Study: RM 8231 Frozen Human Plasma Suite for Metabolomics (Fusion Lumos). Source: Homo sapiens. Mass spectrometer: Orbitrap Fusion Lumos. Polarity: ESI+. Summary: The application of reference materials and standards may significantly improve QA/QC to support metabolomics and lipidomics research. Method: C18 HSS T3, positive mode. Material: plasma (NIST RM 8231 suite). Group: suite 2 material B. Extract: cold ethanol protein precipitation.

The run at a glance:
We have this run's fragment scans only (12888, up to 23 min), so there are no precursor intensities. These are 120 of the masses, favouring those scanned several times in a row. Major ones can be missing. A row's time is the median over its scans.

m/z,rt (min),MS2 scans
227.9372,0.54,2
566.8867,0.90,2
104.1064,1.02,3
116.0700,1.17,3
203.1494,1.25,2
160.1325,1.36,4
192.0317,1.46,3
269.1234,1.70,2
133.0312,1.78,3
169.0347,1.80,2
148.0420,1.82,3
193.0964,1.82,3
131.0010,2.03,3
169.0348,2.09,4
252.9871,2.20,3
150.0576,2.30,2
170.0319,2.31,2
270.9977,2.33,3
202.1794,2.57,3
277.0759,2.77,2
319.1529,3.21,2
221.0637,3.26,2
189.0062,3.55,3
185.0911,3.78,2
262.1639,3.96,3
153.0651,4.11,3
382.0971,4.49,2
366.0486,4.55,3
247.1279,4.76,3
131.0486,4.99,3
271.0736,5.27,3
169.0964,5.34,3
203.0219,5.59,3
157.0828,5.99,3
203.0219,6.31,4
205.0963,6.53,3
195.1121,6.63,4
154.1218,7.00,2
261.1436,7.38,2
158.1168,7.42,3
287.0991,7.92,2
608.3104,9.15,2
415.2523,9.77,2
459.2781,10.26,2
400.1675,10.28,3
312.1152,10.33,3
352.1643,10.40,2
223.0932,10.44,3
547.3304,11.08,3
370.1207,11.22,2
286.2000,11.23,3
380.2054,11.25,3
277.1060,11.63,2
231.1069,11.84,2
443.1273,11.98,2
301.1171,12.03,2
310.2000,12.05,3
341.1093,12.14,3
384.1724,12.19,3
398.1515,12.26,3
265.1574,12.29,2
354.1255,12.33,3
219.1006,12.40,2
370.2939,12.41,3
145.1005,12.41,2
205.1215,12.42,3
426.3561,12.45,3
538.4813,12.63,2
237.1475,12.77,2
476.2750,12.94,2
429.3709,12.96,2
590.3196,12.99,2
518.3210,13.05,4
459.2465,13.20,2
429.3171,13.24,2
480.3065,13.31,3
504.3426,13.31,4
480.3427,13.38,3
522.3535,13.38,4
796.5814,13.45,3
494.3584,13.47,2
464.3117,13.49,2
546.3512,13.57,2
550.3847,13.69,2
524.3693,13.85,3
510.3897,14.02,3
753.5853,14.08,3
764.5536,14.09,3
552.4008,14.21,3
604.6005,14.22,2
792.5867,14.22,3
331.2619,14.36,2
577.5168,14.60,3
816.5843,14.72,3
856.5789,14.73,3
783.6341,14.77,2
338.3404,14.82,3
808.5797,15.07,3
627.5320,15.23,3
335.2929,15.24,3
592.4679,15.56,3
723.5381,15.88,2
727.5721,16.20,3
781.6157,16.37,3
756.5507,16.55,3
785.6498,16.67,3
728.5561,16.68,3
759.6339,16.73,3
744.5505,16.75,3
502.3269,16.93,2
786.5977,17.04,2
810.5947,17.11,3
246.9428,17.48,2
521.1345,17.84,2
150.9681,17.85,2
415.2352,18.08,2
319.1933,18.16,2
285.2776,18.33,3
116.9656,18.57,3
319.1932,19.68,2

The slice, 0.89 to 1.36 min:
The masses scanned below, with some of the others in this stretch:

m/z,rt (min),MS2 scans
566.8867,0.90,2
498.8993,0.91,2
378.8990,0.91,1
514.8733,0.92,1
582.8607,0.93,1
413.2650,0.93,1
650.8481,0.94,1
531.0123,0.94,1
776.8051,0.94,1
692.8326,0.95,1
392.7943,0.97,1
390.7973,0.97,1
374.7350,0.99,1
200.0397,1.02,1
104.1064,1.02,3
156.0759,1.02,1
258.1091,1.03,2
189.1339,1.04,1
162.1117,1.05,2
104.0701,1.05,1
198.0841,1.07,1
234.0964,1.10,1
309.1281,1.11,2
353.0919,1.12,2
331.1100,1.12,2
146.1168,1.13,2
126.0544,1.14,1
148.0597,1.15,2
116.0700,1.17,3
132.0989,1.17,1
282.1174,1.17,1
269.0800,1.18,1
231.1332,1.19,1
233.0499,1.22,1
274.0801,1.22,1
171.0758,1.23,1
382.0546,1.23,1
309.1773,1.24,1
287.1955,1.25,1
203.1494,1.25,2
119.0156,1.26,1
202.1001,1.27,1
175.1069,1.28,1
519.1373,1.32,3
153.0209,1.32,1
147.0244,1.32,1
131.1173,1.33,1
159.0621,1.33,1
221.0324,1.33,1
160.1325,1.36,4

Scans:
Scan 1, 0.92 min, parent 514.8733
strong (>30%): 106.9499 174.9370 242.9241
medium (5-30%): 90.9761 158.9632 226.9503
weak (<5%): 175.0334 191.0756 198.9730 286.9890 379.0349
Reads as inorganic or metal-containing ion. Confidence 0.80.

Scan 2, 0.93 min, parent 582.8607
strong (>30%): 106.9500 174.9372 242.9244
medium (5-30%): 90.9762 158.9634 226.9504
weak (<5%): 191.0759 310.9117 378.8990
Reads as inorganic or metal-containing ion. Confidence 0.80.

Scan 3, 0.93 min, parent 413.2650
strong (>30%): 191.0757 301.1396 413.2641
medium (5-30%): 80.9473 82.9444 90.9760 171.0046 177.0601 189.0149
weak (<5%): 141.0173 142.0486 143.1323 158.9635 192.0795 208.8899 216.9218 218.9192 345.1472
[M+Na]+ of C24H38O4; a weak lead is Diisooctyl phthalate, CC(C)CCCCCOC(=O)c1ccccc1C(=O)OCCCCCC(C)C or something close to it.

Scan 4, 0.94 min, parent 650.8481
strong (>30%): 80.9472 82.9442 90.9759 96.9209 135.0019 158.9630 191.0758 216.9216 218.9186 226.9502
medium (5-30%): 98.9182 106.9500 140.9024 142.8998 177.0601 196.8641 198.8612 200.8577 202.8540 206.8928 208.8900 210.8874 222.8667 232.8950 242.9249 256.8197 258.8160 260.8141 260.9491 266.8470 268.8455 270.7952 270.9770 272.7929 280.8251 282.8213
Reads as inorganic or metal-containing ion. Confidence 0.80.

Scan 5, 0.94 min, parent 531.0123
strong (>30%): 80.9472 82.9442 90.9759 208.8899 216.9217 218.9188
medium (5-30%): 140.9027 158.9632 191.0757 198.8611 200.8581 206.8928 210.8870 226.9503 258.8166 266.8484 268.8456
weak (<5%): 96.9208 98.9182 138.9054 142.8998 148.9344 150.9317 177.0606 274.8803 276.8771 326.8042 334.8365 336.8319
Reads as inorganic or metal-containing ion. Confidence 0.80.

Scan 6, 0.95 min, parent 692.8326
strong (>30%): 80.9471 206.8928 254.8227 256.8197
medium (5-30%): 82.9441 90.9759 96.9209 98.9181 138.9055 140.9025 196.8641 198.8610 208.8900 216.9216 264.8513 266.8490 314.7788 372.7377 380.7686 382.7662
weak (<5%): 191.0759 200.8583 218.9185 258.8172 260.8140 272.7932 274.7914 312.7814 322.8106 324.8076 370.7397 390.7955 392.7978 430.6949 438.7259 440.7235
Reads as inorganic or metal-containing ion. Confidence 0.80.

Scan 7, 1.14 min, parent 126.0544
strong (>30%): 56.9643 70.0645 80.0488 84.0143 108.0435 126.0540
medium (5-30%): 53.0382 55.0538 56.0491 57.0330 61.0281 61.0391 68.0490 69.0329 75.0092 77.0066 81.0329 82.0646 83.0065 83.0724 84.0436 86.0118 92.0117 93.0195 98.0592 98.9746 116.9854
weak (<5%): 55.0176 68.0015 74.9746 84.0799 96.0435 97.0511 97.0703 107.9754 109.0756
Likely formula C6H7NO2 ([M+H]+, ion C6H8NO2+). Confidence 0.72.
Peak assignments: 53.0382 C4H5+ | 55.0176 C3H3O+ | 55.0538 C4H7+ | 56.0491 C3H6N+ | 57.0330 C3H5O+ | 61.0281 C2H5O2+ | 68.0490 C4H6N+ | 69.0329 C4H5O+ | 70.0645 C4H8N+ | 80.0488 C5H6N+ | 81.0329 C5H5O+ | 82.0646 C5H8N+ | 84.0436 C4H6NO+ | 93.0195 C5H3NO+• | 98.0592 C5H8NO+ | 108.0435 C6H6NO+ | 126.0540 C6H8NO2+ precursor
Structure candidates for C6H7NO2 [M+H]+, most likely first: 4-Aminocatechol, Nc1ccc(O)c(O)c1 11% | 4-iminocyclohexa-1,5-diene-1,3-diol, N=C1C=CC(O)=CC1O 4% | 3-aminobenzene-1,2-diol, Nc1cccc(O)c1O 3% | none of these 82%

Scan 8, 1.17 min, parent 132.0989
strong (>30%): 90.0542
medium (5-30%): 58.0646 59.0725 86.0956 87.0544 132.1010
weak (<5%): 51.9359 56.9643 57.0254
Likely formula C6H13NO2 ([M+H]+, ion C6H14NO2+). Confidence 0.86.
Peak assignments: 58.0646 C3H8N+ | 86.0956 C5H12N+ | 90.0542 C3H8NO2+ | 132.1010 C6H14NO2+ precursor

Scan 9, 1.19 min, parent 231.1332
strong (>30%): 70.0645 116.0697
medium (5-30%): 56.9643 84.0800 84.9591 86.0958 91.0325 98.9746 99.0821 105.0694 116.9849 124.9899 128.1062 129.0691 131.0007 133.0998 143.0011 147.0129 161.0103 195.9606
[2M+H]+ of C5H9NO2, probably Proline, O=C(O)C1CCCN1. Another ion of the same compound would help confirm this. Confidence 0.80.
Peak assignments: 70.0645 C4H8N+ pyrrolinium (proline/pyrrolidine immonium) | 84.0800 C5H10N+ | 86.0958 C5H12N+ | 105.0694 C8H9+ | 116.0697 C5H10NO2+ | 128.1062 C7H14NO+

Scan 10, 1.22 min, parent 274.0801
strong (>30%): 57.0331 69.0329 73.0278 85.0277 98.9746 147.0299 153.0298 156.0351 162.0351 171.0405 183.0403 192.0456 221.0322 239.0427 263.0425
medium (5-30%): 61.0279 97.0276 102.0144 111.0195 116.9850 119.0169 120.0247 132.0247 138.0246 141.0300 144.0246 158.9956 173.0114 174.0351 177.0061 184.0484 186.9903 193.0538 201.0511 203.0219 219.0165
Neutral losses: H2O + NH3 to 239.0427. Low-mass fragments fit 97.0276 C5H5O2+, 85.0277 C4H5O2+, 73.0278 C3H5O2+, 69.0329 C4H5O+, 61.0279 C2H5O2+, 57.0331 C3H5O+.

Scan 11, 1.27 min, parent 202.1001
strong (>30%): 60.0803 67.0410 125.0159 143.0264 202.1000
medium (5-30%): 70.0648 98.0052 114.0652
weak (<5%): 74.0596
Ranked ion formulas (unconfirmed): C8H16N3OS+ 0.84. If right, neutral C8H15N3OS, [M+H]+. Assuming C8H16N3OS+: peaks explained: 143.0264 C5H7N2OS+, 125.0159 C5H5N2S+, 114.0652 C4H8N3O+, 98.0052 C4H4NS+, 74.0596 C3H8NO+, 70.0648 C4H8N+, 60.0803 C3H10N+. Neutral losses: C3H9N to 143.0264.

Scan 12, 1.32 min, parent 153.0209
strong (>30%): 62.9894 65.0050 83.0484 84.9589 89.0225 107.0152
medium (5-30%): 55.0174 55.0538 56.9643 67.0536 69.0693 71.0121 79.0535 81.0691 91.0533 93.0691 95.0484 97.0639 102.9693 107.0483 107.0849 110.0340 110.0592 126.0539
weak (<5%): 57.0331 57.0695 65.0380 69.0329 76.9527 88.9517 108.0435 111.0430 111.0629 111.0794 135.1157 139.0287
Likely formula C4H8O4S ([M+H]+, ion C4H9O4S+). Confidence 0.72.
Peak assignments: 55.0174 C3H3O+ | 55.0538 C4H7+ | 57.0331 C3H5O+ | 62.9894 CH3OS+ | 65.0050 CH5OS+ | 71.0121 C3H3O2+ | 89.0225 C3H5O3+ | 107.0152 C3H7O2S+
Structure candidates for C4H8O4S [M+H]+, most likely first: 2-hydroxy-3-methylsulfinylpropanoic acid, C[S+]([O-])CC(O)C(=O)O (in silico) 20% | none of these 80%

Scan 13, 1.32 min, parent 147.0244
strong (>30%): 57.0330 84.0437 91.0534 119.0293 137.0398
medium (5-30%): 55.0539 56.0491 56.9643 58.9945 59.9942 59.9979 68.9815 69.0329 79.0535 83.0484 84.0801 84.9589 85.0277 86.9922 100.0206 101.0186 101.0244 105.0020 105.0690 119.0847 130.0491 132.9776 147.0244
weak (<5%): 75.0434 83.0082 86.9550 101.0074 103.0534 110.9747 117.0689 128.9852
Neutral losses: CO to 119.0293, CH2O2 to 101.0186.

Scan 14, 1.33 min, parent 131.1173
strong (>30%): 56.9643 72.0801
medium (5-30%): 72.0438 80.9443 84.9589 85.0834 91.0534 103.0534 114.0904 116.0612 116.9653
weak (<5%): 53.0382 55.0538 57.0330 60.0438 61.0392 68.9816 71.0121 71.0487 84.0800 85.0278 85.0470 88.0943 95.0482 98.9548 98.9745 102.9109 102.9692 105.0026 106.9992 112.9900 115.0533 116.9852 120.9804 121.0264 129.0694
The ion is C6H15N2O+. Much of the strong signal is not assigned to this ion.

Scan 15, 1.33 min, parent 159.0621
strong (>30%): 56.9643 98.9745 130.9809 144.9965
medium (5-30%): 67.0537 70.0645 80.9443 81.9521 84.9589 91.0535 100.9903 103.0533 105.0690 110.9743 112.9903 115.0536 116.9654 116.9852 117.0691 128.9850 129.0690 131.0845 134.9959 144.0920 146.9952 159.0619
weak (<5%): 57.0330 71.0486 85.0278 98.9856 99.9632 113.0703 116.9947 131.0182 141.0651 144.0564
Not annotated.

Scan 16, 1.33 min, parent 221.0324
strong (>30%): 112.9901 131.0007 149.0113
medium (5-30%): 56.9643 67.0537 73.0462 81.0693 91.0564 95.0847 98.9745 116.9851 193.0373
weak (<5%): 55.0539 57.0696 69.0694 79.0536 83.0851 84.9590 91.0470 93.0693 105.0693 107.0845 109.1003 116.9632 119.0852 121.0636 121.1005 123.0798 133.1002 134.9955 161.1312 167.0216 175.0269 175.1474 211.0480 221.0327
Reads as calcium adduct ion (CaC6H13O6+). Confidence 0.59.

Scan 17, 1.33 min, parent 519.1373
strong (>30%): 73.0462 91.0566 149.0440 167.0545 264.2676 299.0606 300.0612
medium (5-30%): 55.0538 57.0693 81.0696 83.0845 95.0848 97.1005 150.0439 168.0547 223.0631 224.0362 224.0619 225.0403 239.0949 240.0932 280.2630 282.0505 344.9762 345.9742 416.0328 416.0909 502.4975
Reads as siloxane background ion. This scan alone may not settle the call. Confidence 0.93.

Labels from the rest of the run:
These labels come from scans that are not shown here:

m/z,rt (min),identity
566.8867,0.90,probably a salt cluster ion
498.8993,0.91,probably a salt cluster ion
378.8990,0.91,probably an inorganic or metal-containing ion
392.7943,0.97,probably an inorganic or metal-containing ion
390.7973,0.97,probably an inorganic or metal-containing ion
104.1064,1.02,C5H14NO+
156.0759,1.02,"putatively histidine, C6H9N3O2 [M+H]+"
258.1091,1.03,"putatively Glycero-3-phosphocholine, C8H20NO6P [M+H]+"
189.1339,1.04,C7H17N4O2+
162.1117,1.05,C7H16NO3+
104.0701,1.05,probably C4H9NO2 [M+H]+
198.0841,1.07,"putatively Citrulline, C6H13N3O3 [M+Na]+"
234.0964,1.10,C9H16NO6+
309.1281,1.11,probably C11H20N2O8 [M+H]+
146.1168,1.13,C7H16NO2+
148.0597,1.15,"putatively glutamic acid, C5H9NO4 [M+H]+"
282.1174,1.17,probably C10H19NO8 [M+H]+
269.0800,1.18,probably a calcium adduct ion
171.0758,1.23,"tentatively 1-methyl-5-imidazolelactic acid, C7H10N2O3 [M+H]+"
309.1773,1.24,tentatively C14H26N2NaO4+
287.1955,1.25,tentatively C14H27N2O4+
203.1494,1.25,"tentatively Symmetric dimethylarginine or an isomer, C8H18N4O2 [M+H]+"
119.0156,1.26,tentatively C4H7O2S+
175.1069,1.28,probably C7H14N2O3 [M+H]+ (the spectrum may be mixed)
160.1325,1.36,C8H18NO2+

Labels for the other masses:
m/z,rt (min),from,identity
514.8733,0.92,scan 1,probably an inorganic or metal-containing ion
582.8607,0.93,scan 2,probably an inorganic or metal-containing ion
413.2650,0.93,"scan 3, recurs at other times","tentatively Diisooctyl phthalate or an isomer, C24H38O4 [M+Na]+, usually a lab contaminant (perhaps background, or a peak's tail)"
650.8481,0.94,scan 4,probably an inorganic or metal-containing ion
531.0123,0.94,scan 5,probably an inorganic or metal-containing ion
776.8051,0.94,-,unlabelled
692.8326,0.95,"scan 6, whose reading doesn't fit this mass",unlabelled
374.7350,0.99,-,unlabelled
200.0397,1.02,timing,probably [M+2Na-H]+ of the molecule that gives 156.0759 (putatively histidine)
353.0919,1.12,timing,probably [M+2Na-H]+ of the molecule that gives 309.1281 (C11H20N2O8)
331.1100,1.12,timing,probably [M+Na]+ of the molecule that gives 309.1281 (C11H20N2O8)
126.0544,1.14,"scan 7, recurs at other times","probably C6H7NO2 [M+H]+ (perhaps background, or a peak's tail)"
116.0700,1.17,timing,probably [M+H]+ of the molecule that gives 231.1332 (likely Proline)
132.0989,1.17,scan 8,probably C6H13NO2 [M+H]+
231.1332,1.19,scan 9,"likely Proline, C5H9NO2 [2M+H]+"
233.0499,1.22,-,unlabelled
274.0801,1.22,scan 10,unlabelled
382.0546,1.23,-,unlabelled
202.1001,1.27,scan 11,unlabelled
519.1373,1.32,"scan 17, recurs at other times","probably a siloxane background ion (perhaps background, or a peak's tail)"
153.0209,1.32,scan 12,probably C4H8O4S [M+H]+
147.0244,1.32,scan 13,unlabelled
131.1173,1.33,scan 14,probably C6H15N2O+ (the spectrum may be mixed)
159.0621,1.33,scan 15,unlabelled
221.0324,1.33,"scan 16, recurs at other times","probably a calcium adduct ion (perhaps background, or a peak's tail)"

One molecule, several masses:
- At 1.02 min, 2 masses probably come from one molecule, putatively histidine (C6H9N3O2): 156.0759 [M+H]+ and 200.0397 [M+2Na-H]+.
- At 1.11 min, 3 masses probably come from one molecule, C11H20N2O8: 309.1281 [M+H]+, 331.1100 [M+Na]+ and 353.0919 [M+2Na-H]+.
- At 1.19 min, 2 masses probably come from one molecule, likely Proline (C5H9NO2): 231.1332 [2M+H]+ and 116.0700 [M+H]+.